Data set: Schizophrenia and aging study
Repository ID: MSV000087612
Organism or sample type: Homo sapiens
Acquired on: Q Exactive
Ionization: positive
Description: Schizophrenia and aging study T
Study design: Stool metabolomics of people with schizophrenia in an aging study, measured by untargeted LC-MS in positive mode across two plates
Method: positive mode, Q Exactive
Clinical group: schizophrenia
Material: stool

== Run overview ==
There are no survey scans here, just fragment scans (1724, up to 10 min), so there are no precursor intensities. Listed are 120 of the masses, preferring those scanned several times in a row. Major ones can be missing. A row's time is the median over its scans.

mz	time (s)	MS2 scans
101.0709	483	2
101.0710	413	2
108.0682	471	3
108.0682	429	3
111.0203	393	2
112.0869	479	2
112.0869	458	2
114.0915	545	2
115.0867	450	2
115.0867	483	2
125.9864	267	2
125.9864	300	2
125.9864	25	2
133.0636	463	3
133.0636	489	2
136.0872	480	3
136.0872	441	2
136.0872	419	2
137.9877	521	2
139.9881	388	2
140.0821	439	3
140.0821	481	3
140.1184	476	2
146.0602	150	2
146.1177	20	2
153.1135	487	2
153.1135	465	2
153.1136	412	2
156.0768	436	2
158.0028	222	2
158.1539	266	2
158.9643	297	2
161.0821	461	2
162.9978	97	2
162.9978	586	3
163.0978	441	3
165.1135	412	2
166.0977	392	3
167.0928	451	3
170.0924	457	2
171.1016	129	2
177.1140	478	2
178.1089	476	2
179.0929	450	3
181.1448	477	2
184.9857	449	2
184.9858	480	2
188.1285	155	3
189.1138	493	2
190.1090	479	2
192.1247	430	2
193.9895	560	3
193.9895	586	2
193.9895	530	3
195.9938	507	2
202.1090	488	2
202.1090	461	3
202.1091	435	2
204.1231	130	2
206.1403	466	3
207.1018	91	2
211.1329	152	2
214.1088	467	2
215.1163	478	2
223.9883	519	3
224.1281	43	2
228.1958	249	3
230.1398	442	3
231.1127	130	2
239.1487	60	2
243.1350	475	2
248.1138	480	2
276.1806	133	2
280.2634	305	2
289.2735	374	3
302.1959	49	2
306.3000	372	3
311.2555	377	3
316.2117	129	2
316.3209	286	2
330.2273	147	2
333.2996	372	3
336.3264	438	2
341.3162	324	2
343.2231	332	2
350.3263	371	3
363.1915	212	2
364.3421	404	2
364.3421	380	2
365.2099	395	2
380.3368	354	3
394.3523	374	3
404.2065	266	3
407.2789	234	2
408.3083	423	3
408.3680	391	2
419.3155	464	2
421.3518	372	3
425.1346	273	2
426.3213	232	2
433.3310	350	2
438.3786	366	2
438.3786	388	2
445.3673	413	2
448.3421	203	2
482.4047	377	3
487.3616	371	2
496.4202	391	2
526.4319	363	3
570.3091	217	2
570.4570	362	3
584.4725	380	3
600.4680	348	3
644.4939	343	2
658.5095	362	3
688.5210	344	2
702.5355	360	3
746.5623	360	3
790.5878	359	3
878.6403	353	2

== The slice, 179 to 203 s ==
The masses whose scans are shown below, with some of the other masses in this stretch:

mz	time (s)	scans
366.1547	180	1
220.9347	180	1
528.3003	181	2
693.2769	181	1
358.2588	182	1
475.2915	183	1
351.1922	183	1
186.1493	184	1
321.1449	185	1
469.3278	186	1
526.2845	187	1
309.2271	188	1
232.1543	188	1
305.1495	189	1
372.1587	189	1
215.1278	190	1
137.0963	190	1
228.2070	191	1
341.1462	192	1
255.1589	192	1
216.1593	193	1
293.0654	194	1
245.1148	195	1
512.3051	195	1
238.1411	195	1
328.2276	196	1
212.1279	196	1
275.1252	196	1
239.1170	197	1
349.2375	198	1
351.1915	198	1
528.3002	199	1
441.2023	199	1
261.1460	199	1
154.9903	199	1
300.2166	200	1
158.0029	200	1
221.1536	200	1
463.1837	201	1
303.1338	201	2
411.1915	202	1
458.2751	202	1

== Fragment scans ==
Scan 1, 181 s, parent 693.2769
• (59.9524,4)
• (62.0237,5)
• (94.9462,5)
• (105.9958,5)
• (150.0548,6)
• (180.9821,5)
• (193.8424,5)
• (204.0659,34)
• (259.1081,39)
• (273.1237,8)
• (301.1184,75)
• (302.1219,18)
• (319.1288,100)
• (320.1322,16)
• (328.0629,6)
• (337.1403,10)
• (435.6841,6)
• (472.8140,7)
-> Ion C35H41N4O11+, likely [M+H]+ of C35H40N4O11; structure open. Confidence 0.71.
Peak assignments: m/z 62.0237 CH4NO2+ | m/z 150.0548 C8H8NO2+ | m/z 204.0659 C11H10NO3+ | m/z 259.1081 C14H15N2O3+ | m/z 273.1237 C15H17N2O3+ | m/z 301.1184 C16H17N2O4+ | m/z 319.1288 C16H19N2O5+ | m/z 328.0629 C8H14N3O11+ | m/z 337.1403 C16H21N2O6+
Candidates for C35H40N4O11 [M+H]+, with the chance of each: COC(=O)C1C(=O)c2c([nH]c(Cc3[nH]c(C=O)c(C)c3CCO)c2C)C1c1[nH]c(C=C2NC(=O)C(C(O)CO)=C2CO)c(C)c1CCC(=O)O (in silico) 11% | other 89%

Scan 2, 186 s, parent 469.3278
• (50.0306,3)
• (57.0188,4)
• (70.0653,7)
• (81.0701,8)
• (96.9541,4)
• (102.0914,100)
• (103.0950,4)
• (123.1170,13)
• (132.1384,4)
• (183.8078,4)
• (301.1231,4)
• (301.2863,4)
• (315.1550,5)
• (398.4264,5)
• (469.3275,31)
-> Ion formula probably C25H45N2O6+. Confidence 0.52.
Peak assignments: m/z 70.0653 C4H8N+ | m/z 81.0701 C6H9+ | m/z 102.0914 C5H12NO+ | m/z 123.1170 C9H15+ | m/z 315.1550 C14H23N2O6+ | m/z 469.3275 C25H45N2O6+ (precursor)

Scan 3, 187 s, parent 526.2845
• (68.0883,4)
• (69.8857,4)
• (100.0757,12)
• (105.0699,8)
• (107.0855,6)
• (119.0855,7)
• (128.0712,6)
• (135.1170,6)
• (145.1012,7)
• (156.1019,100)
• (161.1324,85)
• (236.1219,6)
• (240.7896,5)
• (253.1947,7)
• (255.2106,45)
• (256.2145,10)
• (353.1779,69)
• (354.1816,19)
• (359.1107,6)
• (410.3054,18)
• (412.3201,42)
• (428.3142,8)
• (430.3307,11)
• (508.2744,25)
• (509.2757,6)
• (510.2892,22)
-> Precursor loses H2O to 508.2744. Small ions: 161.1324 C12H17+, 156.1019 C8H14NO2+, 145.1012 C11H13+, 135.1170 C10H15+, 119.0855 C9H11+, 107.0855 C8H11+, 105.0699 C8H9+, 100.0757 C5H10NO+.

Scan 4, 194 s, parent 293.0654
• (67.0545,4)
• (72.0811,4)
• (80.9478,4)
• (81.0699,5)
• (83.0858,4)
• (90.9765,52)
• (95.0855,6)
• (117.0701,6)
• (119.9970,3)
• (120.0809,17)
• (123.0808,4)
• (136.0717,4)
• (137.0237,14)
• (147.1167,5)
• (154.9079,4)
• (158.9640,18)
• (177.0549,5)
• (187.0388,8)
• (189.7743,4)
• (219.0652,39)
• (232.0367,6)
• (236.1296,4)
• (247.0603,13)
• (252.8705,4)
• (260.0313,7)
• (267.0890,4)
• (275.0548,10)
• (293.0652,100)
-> Precursor loses H2O to 275.0548, CH2O2 to 247.0603, C2H2O3 to 219.0652. Small ions: 123.0808 C8H11O+, 117.0701 C9H9+, 83.0858 C6H11+, 81.0699 C6H9+, 72.0811 C4H10N+, 67.0545 C5H7+.

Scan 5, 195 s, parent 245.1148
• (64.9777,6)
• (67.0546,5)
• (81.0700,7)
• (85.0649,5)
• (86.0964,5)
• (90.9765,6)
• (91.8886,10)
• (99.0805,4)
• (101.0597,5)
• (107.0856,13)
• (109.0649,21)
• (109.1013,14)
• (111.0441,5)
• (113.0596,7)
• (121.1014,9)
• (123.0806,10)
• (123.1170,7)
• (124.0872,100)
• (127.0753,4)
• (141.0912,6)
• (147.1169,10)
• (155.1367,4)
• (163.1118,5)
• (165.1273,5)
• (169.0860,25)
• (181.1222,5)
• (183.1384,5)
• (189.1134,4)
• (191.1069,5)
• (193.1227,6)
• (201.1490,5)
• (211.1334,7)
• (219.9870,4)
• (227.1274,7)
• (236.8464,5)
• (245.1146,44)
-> Ion formula probably C13H18NaO3+. This ion alone may not settle the call.

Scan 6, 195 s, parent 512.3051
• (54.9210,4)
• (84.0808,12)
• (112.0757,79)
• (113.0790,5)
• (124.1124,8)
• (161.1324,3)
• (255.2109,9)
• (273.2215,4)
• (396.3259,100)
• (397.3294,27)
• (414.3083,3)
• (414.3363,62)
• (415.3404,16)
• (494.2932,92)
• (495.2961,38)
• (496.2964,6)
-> Ion C27H46NO6S+, likely [M+H]+ of C27H45NO6S; structure open. Confidence 0.80.
Peak assignments: m/z 84.0808 C5H10N+ | m/z 112.0757 C6H10NO+ | m/z 124.1124 C8H14N+ | m/z 255.2109 C19H27+ | m/z 273.2215 C19H29O+ | m/z 414.3363 C27H44NO2+ (H2O4S lost) | m/z 494.2932 C27H44NO5S+ (H2O lost)
Candidates for C27H45NO6S [M+H]+, with the chance of each: CC1CNC2C(C)C3C(CC4C5CCC6CC(OS(=O)(=O)O)CCC6(C)C5CCC43C)OC2(O)C1 (in silico) 15% | other 85%

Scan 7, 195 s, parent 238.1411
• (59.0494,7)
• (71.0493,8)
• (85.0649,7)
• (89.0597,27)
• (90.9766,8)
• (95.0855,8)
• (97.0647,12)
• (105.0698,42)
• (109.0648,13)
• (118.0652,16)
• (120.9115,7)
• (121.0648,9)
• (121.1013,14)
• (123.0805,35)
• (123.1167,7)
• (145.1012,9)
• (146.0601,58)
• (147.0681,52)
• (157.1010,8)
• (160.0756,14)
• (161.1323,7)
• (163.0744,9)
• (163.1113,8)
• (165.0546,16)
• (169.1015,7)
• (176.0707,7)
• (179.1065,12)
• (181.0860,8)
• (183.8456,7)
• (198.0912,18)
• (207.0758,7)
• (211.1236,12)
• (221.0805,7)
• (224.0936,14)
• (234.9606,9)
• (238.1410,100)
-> Composition C11H21NNaO3+; not identified further. This ion alone may not settle the call.

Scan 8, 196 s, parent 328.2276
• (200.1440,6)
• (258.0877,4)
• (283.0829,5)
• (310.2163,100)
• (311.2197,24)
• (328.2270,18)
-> Ion C21H30NO2+, likely [M+H]+ of C21H29NO2; structure open. Confidence 0.84.
Peak assignments: m/z 200.1440 C14H18N+ | m/z 310.2163 C21H28NO+ (H2O lost) | m/z 328.2270 C21H30NO2+ (precursor)
Candidates for C21H29NO2 [M+H]+, with the chance of each: butorphanol, Oc1ccc2c(c1)C13CCCCC1(O)C(C2)N(CC1CCC1)CC3 37% | CCCC1CCC(CC)(CC(=O)O)c2[nH]c3c(CC)cccc3c21 5% | Cc1cc2c(cc1CO)C(=CC(=O)C1CCCCC1)NC(C)(C)C2 4% | CC1(C)CC=C(c2cc(C3(O)CC4CCC(C3)O4)ccc2N)CC1 3% | other 51%

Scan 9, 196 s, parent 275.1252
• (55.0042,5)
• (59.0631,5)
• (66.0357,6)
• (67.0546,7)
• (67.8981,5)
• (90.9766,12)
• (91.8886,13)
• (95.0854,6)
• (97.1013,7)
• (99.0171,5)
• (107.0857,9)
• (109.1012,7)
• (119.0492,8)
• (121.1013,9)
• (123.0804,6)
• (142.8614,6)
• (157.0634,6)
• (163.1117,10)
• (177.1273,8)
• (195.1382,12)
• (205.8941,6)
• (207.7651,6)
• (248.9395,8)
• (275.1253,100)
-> Ion C14H20NaO4+, likely [M+Na]+ of C14H20O4; structure open. This ion alone may not settle the call. Confidence 0.73.
Peak assignments: m/z 67.0546 C5H7+ | m/z 95.0854 C7H11+ | m/z 97.1013 C7H13+ | m/z 107.0857 C8H11+ | m/z 109.1012 C8H13+ | m/z 119.0492 C8H7O+ | m/z 121.1013 C9H13+ | m/z 123.0804 C8H11O+ | m/z 157.0634 C9H10NaO+ | m/z 163.1117 C11H15O+ | m/z 177.1273 C12H17O+ (C2H3NaO3 lost) | m/z 195.1382 C12H19O2+ (C2HNaO2 lost) | m/z 275.1253 C14H20NaO4+ (precursor)

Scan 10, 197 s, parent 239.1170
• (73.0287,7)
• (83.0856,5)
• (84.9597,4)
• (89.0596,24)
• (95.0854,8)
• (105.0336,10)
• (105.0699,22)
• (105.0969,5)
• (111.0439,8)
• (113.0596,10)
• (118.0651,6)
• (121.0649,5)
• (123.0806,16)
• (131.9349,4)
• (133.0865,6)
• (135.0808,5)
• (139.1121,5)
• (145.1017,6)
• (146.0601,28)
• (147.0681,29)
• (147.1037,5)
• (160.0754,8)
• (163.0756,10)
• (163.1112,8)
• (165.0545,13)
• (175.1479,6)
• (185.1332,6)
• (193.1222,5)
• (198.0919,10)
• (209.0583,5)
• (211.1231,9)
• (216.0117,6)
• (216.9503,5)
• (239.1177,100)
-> Ion formula probably C15H15N2O+. This scan alone may not settle the call. Confidence 0.72.
Peak assignments: m/z 95.0854 C7H11+ | m/z 105.0336 C7H5O+ | m/z 105.0699 C8H9+ | m/z 118.0651 C8H8N+ | m/z 121.0649 C8H9O+ | m/z 123.0806 C8H11O+ | m/z 135.0808 C9H11O+ | m/z 145.1017 C11H13+ (C4H2N2O lost) | m/z 146.0601 C9H8NO+ (C6H7N lost) | m/z 147.0681 C9H9NO+• | m/z 160.0754 C10H10NO+ (C5H5N lost) | m/z 198.0919 C13H12NO+ (C2H3N lost) | m/z 211.1231 C14H15N2+ (CO lost) | m/z 239.1177 C15H15N2O+ (precursor)

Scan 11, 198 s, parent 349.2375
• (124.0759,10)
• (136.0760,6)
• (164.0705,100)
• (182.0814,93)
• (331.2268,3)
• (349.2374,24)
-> Small ions: 136.0760 C8H10NO+, 124.0759 C7H10NO+.

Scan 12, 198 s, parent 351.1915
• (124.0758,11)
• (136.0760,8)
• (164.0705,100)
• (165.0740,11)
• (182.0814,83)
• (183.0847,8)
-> Ion formula probably C18H27N2O5+. This ion alone may not settle the call. Confidence 0.78.
Peak assignments: m/z 124.0758 C7H10NO+ | m/z 136.0760 C8H10NO+ | m/z 164.0705 C9H10NO2+ | m/z 182.0814 C9H12NO3+

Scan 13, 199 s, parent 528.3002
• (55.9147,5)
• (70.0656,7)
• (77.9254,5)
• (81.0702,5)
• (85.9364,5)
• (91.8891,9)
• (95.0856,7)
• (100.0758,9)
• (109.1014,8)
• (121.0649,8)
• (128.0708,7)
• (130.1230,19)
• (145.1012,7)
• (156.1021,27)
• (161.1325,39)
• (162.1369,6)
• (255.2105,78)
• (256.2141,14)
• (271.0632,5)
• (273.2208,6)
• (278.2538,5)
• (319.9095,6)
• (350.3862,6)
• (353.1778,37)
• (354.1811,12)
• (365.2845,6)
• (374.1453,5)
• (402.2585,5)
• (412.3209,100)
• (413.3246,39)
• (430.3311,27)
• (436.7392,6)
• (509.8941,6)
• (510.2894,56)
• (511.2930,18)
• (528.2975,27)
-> Precursor loses H2O to 510.2894. Small ions: 161.1325 C12H17+, 156.1021 C8H14NO2+, 145.1012 C11H13+, 130.1230 C7H16NO+, 128.0708 C6H10NO2+, 121.0649 C8H9O+, 109.1014 C8H13+, 100.0758 C5H10NO+, 95.0856 C7H11+, 81.0702 C6H9+, 70.0656 C4H8N+.

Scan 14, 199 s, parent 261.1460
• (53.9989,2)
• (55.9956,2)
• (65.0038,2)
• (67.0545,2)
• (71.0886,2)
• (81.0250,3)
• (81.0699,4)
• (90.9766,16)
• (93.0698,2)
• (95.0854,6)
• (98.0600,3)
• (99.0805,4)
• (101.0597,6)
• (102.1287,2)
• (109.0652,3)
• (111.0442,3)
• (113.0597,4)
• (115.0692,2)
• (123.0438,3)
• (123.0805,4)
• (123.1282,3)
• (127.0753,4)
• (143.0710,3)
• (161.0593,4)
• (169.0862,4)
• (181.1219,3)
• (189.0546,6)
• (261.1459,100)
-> Ion formula probably C14H22NaO3+. This ion alone may not settle the call. Confidence 0.72.
Peak assignments: m/z 67.0545 C5H7+ | m/z 81.0699 C6H9+ | m/z 93.0698 C7H9+ | m/z 95.0854 C7H11+ | m/z 99.0805 C6H11O+ | m/z 101.0597 C5H9O2+ | m/z 109.0652 C7H9O+ | m/z 111.0442 C6H7O2+ | m/z 113.0597 C6H9O2+ | m/z 123.0438 C7H7O2+ | m/z 123.0805 C8H11O+ | m/z 127.0753 C7H11O2+ | m/z 143.0710 C7H11O3+ | m/z 169.0862 C9H13O3+ (C5H9Na lost) | m/z 181.1219 C11H17O2+ (C3H5NaO lost) | m/z 261.1459 C14H22NaO3+ (precursor)

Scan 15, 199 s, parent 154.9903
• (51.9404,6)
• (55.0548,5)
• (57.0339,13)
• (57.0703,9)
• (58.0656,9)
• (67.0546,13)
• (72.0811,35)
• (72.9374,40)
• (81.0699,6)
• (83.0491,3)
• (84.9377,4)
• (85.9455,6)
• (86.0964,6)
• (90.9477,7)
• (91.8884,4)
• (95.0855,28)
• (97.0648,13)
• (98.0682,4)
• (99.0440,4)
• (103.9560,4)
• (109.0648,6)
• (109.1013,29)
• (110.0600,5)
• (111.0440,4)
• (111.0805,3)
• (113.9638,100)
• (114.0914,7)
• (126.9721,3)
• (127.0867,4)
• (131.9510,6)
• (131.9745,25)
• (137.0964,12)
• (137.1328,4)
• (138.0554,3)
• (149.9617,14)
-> Likely iron adduct ion: FeC4H7N2O+. Confidence 0.96.

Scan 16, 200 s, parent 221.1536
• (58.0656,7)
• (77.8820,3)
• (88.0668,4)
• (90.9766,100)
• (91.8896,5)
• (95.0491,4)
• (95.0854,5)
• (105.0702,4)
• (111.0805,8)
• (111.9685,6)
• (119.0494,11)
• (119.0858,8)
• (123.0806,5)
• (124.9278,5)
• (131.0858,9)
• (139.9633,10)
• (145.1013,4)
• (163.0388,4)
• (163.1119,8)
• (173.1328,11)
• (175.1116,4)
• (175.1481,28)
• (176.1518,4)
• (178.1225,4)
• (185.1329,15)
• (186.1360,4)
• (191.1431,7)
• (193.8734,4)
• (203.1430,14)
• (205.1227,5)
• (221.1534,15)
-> Composition C14H21O2+; not identified further. Some main peaks are unassigned, so the spectrum may be mixed.

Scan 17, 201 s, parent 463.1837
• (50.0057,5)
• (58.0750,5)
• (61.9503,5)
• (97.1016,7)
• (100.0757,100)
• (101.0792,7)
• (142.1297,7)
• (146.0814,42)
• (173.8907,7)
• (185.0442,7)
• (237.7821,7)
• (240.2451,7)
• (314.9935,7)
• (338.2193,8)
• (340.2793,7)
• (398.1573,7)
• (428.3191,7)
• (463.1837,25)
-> Likely Diferuloyl putrescine, COc1cc(C=CC(=O)NCCCCNC(=O)C=Cc2ccc(O)c(OC)c2)ccc1O (C24H28N2O6, [M+Na]+). Confidence 0.73. Likely class: Cinnamic acids and derivatives. This ion alone may not settle the call.
Peak assignments: m/z 97.1016 C7H13+ | m/z 100.0757 C5H10NO+ | m/z 146.0814 C6H12NO3+ | m/z 185.0442 C8H9O5+ | m/z 398.1573 C20H25NNaO6+ (C4H3N lost) | m/z 463.1837 C24H28N2NaO6+ (precursor)

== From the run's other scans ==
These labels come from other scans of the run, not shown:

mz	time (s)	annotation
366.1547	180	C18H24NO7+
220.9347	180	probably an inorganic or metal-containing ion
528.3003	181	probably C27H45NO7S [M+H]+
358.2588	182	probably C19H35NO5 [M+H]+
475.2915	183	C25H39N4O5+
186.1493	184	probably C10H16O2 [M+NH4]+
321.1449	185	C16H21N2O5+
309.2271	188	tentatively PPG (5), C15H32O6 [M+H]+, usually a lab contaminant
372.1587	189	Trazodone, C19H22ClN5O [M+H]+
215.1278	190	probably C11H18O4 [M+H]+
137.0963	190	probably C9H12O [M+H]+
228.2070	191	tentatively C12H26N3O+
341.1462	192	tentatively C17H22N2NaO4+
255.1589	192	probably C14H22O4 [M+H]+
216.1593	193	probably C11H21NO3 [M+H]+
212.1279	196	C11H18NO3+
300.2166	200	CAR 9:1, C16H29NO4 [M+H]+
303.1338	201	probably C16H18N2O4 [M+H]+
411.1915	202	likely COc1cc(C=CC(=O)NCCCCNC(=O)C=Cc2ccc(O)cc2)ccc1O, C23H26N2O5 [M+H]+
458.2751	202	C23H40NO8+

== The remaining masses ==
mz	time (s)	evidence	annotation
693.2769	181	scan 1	probably C35H40N4O11 [M+H]+
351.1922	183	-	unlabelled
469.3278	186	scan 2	tentatively C25H45N2O6+
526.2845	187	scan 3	unlabelled
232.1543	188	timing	probably [M+NH4]+ of the molecule that gives 215.1278 (C11H18O4)
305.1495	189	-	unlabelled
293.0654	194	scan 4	unlabelled
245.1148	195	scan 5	tentatively C13H18NaO3+
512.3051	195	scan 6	probably C27H45NO6S [M+H]+
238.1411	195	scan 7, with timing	probably [M+Na]+ of the molecule that gives 216.1593 (C11H21NO3)
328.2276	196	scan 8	probably C21H29NO2 [M+H]+
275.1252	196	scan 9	probably C14H20O4 [M+Na]+
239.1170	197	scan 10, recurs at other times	tentatively C15H15N2O+ (perhaps background, or a peak's tail)
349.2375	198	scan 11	unlabelled
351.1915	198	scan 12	tentatively C18H27N2O5+
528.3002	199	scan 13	unlabelled
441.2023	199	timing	probably [M+H]+ of the molecule that gives 463.1837 (likely Diferuloyl putrescine)
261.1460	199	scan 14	tentatively C14H22NaO3+
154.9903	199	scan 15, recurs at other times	probably an iron adduct ion (perhaps background, or a peak's tail)
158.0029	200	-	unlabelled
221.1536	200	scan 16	probably C14H21O2+ (the spectrum may be mixed)
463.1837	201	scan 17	likely Diferuloyl putrescine, C24H28N2O6 [M+Na]+

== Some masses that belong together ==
- At 190 s, 2 masses probably come from one molecule, C11H18O4: 215.1278 [M+H]+ and 232.1543 [M+NH4]+.
- At 193 s, 2 masses probably come from one molecule, C11H21NO3: 216.1593 [M+H]+ and 238.1411 [M+Na]+.
- At 201 s, 2 masses probably come from one molecule, likely Diferuloyl putrescine (C24H28N2O6): 463.1837 [M+Na]+ and 441.2023 [M+H]+.